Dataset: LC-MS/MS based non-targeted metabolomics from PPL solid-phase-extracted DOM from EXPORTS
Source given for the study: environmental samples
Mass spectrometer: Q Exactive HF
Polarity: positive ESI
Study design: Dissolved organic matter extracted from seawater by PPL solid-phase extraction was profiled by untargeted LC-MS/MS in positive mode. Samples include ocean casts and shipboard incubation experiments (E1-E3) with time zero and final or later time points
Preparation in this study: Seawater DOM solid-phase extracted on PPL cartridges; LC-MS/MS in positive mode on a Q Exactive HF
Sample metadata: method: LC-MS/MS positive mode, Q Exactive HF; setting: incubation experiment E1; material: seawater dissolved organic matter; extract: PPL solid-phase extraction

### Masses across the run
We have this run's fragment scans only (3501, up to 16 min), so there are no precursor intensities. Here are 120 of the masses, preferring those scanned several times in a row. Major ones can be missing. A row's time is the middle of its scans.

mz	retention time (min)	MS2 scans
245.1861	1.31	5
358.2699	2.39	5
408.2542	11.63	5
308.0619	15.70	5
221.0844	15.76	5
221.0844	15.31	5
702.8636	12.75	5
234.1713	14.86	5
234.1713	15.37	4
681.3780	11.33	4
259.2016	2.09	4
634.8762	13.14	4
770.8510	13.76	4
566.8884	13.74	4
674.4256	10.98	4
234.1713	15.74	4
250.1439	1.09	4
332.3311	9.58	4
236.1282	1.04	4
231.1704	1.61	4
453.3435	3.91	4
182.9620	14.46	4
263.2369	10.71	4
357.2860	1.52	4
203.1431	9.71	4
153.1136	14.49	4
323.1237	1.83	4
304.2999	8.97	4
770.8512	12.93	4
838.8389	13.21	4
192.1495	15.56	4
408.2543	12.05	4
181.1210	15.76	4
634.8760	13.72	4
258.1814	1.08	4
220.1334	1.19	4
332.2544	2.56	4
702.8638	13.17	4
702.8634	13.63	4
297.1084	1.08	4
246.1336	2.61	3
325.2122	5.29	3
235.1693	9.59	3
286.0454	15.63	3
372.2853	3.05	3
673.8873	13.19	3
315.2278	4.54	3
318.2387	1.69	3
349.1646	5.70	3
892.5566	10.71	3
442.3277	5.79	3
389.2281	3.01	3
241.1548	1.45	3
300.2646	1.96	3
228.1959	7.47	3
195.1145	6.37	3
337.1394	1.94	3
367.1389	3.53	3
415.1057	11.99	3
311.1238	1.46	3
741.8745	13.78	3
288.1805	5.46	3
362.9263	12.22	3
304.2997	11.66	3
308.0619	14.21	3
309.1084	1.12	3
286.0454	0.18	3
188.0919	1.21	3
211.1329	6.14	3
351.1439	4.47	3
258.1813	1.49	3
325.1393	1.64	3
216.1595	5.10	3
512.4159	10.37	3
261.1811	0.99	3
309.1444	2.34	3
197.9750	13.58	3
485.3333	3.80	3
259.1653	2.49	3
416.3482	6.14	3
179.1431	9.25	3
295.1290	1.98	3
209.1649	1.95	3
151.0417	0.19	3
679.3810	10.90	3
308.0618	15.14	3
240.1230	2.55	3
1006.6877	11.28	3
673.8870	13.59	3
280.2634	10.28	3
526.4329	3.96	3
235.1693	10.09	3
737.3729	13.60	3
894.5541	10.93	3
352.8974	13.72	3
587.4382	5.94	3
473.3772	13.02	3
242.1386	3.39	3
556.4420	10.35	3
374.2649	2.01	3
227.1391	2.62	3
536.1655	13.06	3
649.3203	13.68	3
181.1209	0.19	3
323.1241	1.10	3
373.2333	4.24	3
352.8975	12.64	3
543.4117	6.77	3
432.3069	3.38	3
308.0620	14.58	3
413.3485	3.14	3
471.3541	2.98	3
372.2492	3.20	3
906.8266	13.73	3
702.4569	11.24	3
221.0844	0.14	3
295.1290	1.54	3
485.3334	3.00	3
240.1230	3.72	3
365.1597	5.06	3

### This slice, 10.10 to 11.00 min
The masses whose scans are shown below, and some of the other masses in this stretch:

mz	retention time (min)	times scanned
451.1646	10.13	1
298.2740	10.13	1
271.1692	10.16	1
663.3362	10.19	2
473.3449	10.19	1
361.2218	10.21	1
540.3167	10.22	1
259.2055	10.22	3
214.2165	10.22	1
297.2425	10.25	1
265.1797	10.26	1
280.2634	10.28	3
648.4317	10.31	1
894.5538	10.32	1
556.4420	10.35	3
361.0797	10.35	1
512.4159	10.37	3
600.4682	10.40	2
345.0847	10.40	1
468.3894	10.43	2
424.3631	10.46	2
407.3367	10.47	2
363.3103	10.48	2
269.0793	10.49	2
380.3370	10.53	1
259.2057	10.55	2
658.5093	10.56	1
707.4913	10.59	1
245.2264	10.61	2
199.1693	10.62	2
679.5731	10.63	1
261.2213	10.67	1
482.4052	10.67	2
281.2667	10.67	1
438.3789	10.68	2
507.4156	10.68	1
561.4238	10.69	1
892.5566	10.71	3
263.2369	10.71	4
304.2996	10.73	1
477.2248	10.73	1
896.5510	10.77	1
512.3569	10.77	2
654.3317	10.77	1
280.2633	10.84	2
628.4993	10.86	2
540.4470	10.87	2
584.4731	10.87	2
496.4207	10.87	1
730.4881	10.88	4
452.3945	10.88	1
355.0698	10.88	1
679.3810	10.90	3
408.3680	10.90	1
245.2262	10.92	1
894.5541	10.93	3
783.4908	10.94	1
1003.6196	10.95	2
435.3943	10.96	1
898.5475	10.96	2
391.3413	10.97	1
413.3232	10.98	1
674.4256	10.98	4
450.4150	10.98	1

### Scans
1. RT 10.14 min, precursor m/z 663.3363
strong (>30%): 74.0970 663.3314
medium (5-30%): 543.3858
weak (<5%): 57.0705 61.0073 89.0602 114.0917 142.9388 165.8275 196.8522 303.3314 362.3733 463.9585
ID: Fragments with one fitting formula: 114.0917 C6H12NO+, 89.0602 C4H9O2+, 74.0970 C4H12N+, 57.0705 C4H9+.

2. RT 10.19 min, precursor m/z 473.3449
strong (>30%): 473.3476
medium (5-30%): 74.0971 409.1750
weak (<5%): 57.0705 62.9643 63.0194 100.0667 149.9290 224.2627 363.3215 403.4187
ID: Best ion formula, uncertain: C24H50NaO7+. This ion alone may not settle the call.

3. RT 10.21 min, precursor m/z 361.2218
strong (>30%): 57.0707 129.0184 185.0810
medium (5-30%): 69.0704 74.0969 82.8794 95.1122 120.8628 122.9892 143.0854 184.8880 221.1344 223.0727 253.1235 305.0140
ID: Tentatively Tributyl citrate, CCCCOC(=O)CC(O)(CC(=O)OCCCC)C(=O)OCCCC or a related isomer (C18H32O7, [M+H]+). Estimated probability 0.67. Class: Carboxylic acids and derivatives.
Peak formulas, by exact mass: 57.0707 C4H9+ | 69.0704 C5H9+ | 129.0184 C5H5O4+ | 143.0854 C11H11+ | 185.0810 C9H13O4+
Chance of each structure for C18H32O7 [M+H]+: Tributyl citrate, CCCCOC(=O)CC(O)(CC(=O)OCCCC)C(=O)OCCCC: 0.44 | tris(2-methylpropyl) 2-hydroxypropane-1,2,3-tricarboxylate, CC(C)COC(=O)CC(O)(CC(=O)OCC(C)C)C(=O)OCC(C)C: 0.11 | 5-hexoxy-3-hexoxycarbonyl-3-hydroxy-5-oxopentanoic acid, CCCCCCOC(=O)CC(O)(CC(=O)O)C(=O)OCCCCCC: 0.07 | CCCCOC(=O)CC(O)(CC(=O)OCC(C)C)C(=O)OCCCC: 0.03 | none of these: 0.35

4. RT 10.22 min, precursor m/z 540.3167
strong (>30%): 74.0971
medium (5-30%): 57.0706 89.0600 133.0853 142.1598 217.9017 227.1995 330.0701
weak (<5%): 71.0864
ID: Fragments with one fitting formula: 142.1598 C9H20N+, 89.0600 C4H9O2+, 74.0971 C4H12N+.

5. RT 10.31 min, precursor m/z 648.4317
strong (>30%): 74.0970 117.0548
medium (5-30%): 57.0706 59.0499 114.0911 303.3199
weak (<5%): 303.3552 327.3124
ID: Ion formula C33H62NO11+; adduct and structure open. Estimated probability 0.98. Class: Benzene and substituted derivatives. This scan alone may not settle the call.
Peak formulas, by exact mass: 57.0706 C4H9+ | 59.0499 C3H7O+ | 117.0548 C5H9O3+

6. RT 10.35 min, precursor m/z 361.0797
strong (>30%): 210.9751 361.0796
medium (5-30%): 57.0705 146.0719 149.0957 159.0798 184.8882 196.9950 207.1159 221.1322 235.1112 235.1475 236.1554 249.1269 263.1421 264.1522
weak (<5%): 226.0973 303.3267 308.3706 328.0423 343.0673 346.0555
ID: Fragments with one fitting formula: 146.0719 C8H8N3+.

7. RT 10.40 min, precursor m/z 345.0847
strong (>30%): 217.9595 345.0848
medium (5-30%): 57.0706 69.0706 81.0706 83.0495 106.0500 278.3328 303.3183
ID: Fragments with one fitting formula: 106.0500 C3H8NO3+, 83.0495 C5H7O+.

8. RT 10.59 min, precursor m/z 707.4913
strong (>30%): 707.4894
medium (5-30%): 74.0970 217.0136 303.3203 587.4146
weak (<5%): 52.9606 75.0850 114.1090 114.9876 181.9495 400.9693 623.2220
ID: Best ion formula, uncertain: C35H72NaO12+. This ion alone may not settle the call.

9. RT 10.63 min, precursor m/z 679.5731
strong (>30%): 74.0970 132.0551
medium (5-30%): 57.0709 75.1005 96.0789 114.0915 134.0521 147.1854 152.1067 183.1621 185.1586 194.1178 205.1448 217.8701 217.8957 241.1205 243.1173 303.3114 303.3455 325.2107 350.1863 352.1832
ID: Fragments with one fitting formula: 114.0915 C6H12NO+, 74.0970 C4H12N+.

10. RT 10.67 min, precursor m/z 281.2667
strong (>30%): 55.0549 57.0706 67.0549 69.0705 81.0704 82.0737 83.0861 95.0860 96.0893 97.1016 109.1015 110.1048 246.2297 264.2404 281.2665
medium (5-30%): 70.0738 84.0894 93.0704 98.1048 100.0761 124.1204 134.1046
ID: Tentatively the lipid FA 18:2 amide (C18H33NO, [M+H]+). The selected precursor is its M+1 isotope peak. Estimated probability 0.62.

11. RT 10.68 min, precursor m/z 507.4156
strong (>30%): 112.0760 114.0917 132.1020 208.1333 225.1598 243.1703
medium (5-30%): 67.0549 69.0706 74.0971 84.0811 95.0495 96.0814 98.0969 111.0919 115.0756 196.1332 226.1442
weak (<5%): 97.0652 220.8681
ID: Best ion formula, uncertain: C30H55N2O4+. Estimated probability 0.84.
Peak formulas, by exact mass: 67.0549 C5H7+ | 69.0706 C5H9+ | 74.0971 C4H12N+ | 84.0811 C5H10N+ | 95.0495 C6H7O+ | 96.0814 C6H10N+ | 97.0652 C6H9O+ | 98.0969 C6H12N+ | 111.0919 C6H11N2+ | 112.0760 C6H10NO+ | 114.0917 C6H12NO+ | 115.0756 C6H11O2+ | 132.1020 C6H14NO2+ | 196.1332 C11H18NO2+ | 208.1333 C12H18NO2+ | 225.1598 C12H21N2O2+ | 226.1442 C12H20NO3+ | 243.1703 C12H23N2O3+

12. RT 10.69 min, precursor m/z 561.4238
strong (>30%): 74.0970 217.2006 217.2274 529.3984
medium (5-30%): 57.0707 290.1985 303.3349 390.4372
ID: Precursor loses CH4O to 529.3984. Fragments with one fitting formula: 74.0970 C4H12N+.

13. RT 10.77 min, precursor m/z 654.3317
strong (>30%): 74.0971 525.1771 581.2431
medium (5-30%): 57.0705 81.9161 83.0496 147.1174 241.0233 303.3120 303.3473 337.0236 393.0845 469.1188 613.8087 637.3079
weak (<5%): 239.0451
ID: Best ion formula, uncertain: C33H54NO8P2+. This scan alone may not settle the call. Estimated probability 0.76.
Peak formulas, by exact mass: 57.0705 C4H9+ | 83.0496 C5H7O+ | 147.1174 C11H15+ | 239.0451 C4H17O7P2+ | 241.0233 C3H15O8P2+ | 337.0236 C11H15O8P2+ | 469.1188 C21H27O8P2+ | 581.2431 C29H43O8P2+ (C4H11N lost) | 637.3079 C33H51O8P2+ (NH3 lost)

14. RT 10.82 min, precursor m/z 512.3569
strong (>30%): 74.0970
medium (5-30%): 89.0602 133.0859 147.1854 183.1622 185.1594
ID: Fragments with one fitting formula: 133.0859 C6H13O3+, 89.0602 C4H9O2+, 74.0970 C4H12N+. Ranked ion formulas (unconfirmed): C28H50NO7+, score 0.12.

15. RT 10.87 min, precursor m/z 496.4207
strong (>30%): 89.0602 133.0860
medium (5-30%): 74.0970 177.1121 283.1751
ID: Likely formula C26H54O7 ([M+NH4]+, ion C26H58NO7+). Estimated probability 0.91. Class: Organooxygen compounds.
Peak formulas, by exact mass: 283.1751 C12H27O7+

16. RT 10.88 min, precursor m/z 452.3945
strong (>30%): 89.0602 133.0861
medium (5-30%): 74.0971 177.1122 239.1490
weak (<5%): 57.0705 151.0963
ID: [M+NH4]+ of C24H50O6; probably CCCCCCCCCCCCCCOCCOCCOCCOCCOCCO or a near isomer. Estimated probability 0.74. Class: Organooxygen compounds.
Peak formulas, by exact mass: 57.0705 C4H9+ | 151.0963 C6H15O4+ | 239.1490 C10H23O6+

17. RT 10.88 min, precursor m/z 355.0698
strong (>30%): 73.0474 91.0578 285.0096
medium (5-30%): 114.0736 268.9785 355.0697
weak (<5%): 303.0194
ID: Reads as siloxane background ion. Estimated probability 0.95.

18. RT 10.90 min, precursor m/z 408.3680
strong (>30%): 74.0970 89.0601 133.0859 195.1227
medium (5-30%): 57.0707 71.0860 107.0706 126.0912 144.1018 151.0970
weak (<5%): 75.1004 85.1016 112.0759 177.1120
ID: Ion formula C22H50NO5+; adduct and structure open. Estimated probability 0.99. Class: Organooxygen compounds.
Peak formulas, by exact mass: 57.0707 C4H9+ | 71.0860 C5H11+ | 85.1016 C6H13+ | 107.0706 C4H11O3+ | 151.0970 C6H15O4+ | 195.1227 C8H19O5+

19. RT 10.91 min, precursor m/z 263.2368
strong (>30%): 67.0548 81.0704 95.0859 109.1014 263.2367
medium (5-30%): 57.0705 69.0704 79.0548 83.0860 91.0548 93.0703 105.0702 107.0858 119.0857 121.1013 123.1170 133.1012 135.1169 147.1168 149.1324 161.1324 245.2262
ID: Ion formula C18H31O+; adduct and structure open. Estimated probability 1.00. Class: Fatty Acyls.
Peak formulas, by exact mass: 57.0705 C4H9+ | 67.0548 C5H7+ | 69.0704 C5H9+ | 79.0548 C6H7+ | 81.0704 C6H9+ | 83.0860 C6H11+ | 91.0548 C7H7+ | 93.0703 C7H9+ | 95.0859 C7H11+ | 105.0702 C8H9+ | 107.0858 C8H11+ | 109.1014 C8H13+ | 119.0857 C9H11+ | 121.1013 C9H13+ | 123.1170 C9H15+ | 133.1012 C10H13+ | 135.1169 C10H15+ | 147.1168 C11H15+ | 149.1324 C11H17+ | 161.1324 C12H17+ | 245.2262 C18H29+ (H2O lost) | 263.2367 C18H31O+ (precursor)

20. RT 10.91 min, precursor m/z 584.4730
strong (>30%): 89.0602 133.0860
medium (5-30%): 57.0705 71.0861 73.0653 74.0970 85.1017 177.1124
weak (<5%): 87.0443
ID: Tentatively CCCCCCCCCCCCCCOCCOCCOCCOCCOCCOCCOCCOCCO or a related isomer (C30H62O9, [M+NH4]+). Estimated probability 0.60. Class: Organooxygen compounds.
Peak formulas, by exact mass: 57.0705 C4H9+ | 71.0861 C5H11+ | 73.0653 C4H9O+ | 85.1017 C6H13+ | 87.0443 C4H7O2+ | 89.0602 C4H9O2+ | 133.0860 C6H13O3+ | 177.1124 C8H17O4+

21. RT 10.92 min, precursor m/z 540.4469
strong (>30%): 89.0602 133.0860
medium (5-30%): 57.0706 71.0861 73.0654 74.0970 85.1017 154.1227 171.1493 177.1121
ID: Tentatively CCCCCCCCCCCCCCOCCOCCOCCOCCOCCOCCOCCO or a related isomer (C28H58O8, [M+NH4]+). Estimated probability 0.59. Class: Organooxygen compounds.
Peak formulas, by exact mass: 57.0706 C4H9+ | 71.0861 C5H11+ | 73.0654 C4H9O+ | 85.1017 C6H13+ | 154.1227 C9H16NO+

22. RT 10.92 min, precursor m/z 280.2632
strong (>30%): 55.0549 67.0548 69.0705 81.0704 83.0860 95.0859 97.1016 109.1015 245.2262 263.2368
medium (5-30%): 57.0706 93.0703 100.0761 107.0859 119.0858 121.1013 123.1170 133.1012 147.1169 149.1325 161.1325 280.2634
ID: Tentatively the lipid FA 18:2 amide (C18H33NO, [M+H]+). Estimated probability 0.66.
Peak formulas, by exact mass: 55.0549 C4H7+ | 57.0706 C4H9+ | 67.0548 C5H7+ | 69.0705 C5H9+ | 81.0704 C6H9+ | 83.0860 C6H11+ | 93.0703 C7H9+ | 95.0859 C7H11+ | 97.1016 C7H13+ | 100.0761 C5H10NO+ | 107.0859 C8H11+ | 109.1015 C8H13+ | 119.0858 C9H11+ | 121.1013 C9H13+ | 123.1170 C9H15+ | 133.1012 C10H13+ | 147.1169 C11H15+ | 149.1325 C11H17+ | 245.2262 C18H29+ (H2O + NH3 lost) | 263.2368 C18H31O+ (NH3 lost) | 280.2634 C18H34NO+ (precursor)

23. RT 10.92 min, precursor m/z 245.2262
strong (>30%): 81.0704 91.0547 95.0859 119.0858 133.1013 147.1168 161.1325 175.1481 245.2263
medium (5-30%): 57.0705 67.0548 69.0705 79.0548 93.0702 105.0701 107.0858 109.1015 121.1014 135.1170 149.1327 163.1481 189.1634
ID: Ion formula C18H29+; adduct and structure open. Estimated probability 1.00.
Peak formulas, by exact mass: 57.0705 C4H9+ | 67.0548 C5H7+ | 69.0705 C5H9+ | 79.0548 C6H7+ | 81.0704 C6H9+ | 91.0547 C7H7+ | 93.0702 C7H9+ | 95.0859 C7H11+ | 105.0701 C8H9+ | 107.0858 C8H11+ | 109.1015 C8H13+ | 119.0858 C9H11+ | 121.1014 C9H13+ | 133.1013 C10H13+ | 135.1170 C10H15+ | 147.1168 C11H15+ (C7H14 lost) | 149.1327 C11H17+ (C7H12 lost) | 161.1325 C12H17+ (C6H12 lost) | 163.1481 C12H19+ (C6H10 lost) | 175.1481 C13H19+ (C5H10 lost) | 189.1634 C14H21+ (C4H8 lost) | 245.2263 C18H29+ (precursor)

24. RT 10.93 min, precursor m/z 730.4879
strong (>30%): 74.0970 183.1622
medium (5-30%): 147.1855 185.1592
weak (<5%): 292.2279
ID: Fragments with one fitting formula: 74.0970 C4H12N+. Ranked ion formulas (unconfirmed): C42H68NO9+, score 0.17.

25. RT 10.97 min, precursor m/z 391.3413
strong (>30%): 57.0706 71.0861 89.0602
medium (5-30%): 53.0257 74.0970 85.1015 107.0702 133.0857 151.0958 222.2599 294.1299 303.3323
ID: Tentatively 2-[2-[2-(2-tetradecoxyethoxy)ethoxy]ethoxy]ethanol, CCCCCCCCCCCCCCOCCOCCOCCOCCO or a related isomer (C22H46O5, [M+H]+). Estimated probability 0.63. Class: Organooxygen compounds.
Peak formulas, by exact mass: 57.0706 C4H9+ | 71.0861 C5H11+ | 85.1015 C6H13+ | 107.0702 C4H11O3+

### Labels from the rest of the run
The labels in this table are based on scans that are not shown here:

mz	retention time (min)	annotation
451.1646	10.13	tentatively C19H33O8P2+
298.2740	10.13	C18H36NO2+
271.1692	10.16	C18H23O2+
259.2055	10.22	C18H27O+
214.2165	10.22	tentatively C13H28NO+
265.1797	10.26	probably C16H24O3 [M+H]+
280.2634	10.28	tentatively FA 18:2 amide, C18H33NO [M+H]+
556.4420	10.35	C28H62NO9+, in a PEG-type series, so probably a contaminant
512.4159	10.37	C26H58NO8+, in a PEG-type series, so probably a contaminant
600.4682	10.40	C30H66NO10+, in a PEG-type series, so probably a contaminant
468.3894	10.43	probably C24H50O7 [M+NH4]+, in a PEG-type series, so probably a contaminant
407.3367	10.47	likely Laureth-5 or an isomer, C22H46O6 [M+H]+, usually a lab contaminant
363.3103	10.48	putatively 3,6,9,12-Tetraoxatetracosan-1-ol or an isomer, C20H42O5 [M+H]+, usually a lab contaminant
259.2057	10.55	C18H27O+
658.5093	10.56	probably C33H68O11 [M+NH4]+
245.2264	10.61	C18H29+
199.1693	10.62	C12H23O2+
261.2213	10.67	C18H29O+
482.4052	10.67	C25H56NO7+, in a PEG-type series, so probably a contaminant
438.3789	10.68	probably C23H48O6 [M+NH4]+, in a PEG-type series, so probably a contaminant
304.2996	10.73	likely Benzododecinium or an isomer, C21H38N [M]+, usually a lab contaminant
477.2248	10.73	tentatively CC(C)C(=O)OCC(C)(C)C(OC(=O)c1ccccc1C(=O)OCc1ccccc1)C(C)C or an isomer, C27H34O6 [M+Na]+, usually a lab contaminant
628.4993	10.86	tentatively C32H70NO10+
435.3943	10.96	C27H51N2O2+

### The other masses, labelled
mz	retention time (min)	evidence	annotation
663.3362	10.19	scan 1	no label
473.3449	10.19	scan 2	tentatively C24H50NaO7+
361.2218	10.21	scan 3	tentatively Tributyl citrate or an isomer, C18H32O7 [M+H]+, usually a lab contaminant
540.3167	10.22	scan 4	no label
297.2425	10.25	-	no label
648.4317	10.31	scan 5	probably C33H62NO11+
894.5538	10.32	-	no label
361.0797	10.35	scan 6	no label
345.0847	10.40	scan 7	no label
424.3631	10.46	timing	probably [M+NH4]+ of the molecule that gives 407.3367 (likely Laureth-5 or an isomer), usually a lab contaminant
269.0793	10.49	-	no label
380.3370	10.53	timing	probably [M+NH4]+ of the molecule that gives 363.3103 (putatively 3,6,9,12-Tetraoxatetracosan-1-ol or an isomer), usually a lab contaminant
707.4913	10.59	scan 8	tentatively C35H72NaO12+
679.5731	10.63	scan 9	no label
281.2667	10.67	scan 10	perhaps an isotope peak of C18H34NO+
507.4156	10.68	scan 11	tentatively C30H55N2O4+
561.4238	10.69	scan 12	no label
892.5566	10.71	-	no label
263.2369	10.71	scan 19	C18H31O+
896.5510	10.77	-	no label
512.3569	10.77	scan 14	no label
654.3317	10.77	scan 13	tentatively C33H54NO8P2+
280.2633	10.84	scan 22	tentatively FA 18:2 amide, C18H33NO [M+H]+
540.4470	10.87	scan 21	tentatively CCCCCCCCCCCCCCOCCOCCOCCOCCOCCOCCOCCO or an isomer, C28H58O8 [M+NH4]+, usually a lab contaminant
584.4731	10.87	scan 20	tentatively CCCCCCCCCCCCCCOCCOCCOCCOCCOCCOCCOCCOCCO or an isomer, C30H62O9 [M+NH4]+, usually a lab contaminant
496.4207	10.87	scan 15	probably C26H54O7 [M+NH4]+
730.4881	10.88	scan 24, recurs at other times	no label (perhaps background, or a peak's tail)
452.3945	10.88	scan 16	likely CCCCCCCCCCCCCCOCCOCCOCCOCCOCCO or an isomer, C24H50O6 [M+NH4]+, usually a lab contaminant
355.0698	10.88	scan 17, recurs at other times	probably a siloxane background ion (perhaps background, or a peak's tail)
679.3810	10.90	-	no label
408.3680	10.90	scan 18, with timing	probably [M+NH4]+ of the molecule that gives 391.3413 (C22H46O5), usually a lab contaminant
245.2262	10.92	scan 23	C18H29+
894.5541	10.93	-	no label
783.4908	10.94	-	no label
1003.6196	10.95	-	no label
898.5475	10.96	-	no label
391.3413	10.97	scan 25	tentatively 2-[2-[2-(2-tetradecoxyethoxy)ethoxy]ethoxy]ethanol or an isomer, C22H46O5 [M+H]+, usually a lab contaminant
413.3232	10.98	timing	probably [M+Na]+ of the molecule that gives 391.3413 (C22H46O5), usually a lab contaminant
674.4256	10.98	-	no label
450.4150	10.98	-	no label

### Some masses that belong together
- At 10.47 min, 2 masses probably come from one molecule, likely Laureth-5 or an isomer (C22H46O6), usually a lab contaminant: 407.3367 [M+H]+ and 424.3631 [M+NH4]+.
- At 10.48 min, 2 masses probably come from one molecule, putatively 3,6,9,12-Tetraoxatetracosan-1-ol or an isomer (C20H42O5), usually a lab contaminant: 363.3103 [M+H]+ and 380.3370 [M+NH4]+.
- At 10.97 min, 3 masses probably come from one molecule, tentatively 2-[2-[2-(2-tetradecoxyethoxy)ethoxy]ethoxy]ethanol or an isomer (C22H46O5), usually a lab contaminant: 391.3413 [M+H]+, 413.3232 [M+Na]+ and 408.3680 [M+NH4]+.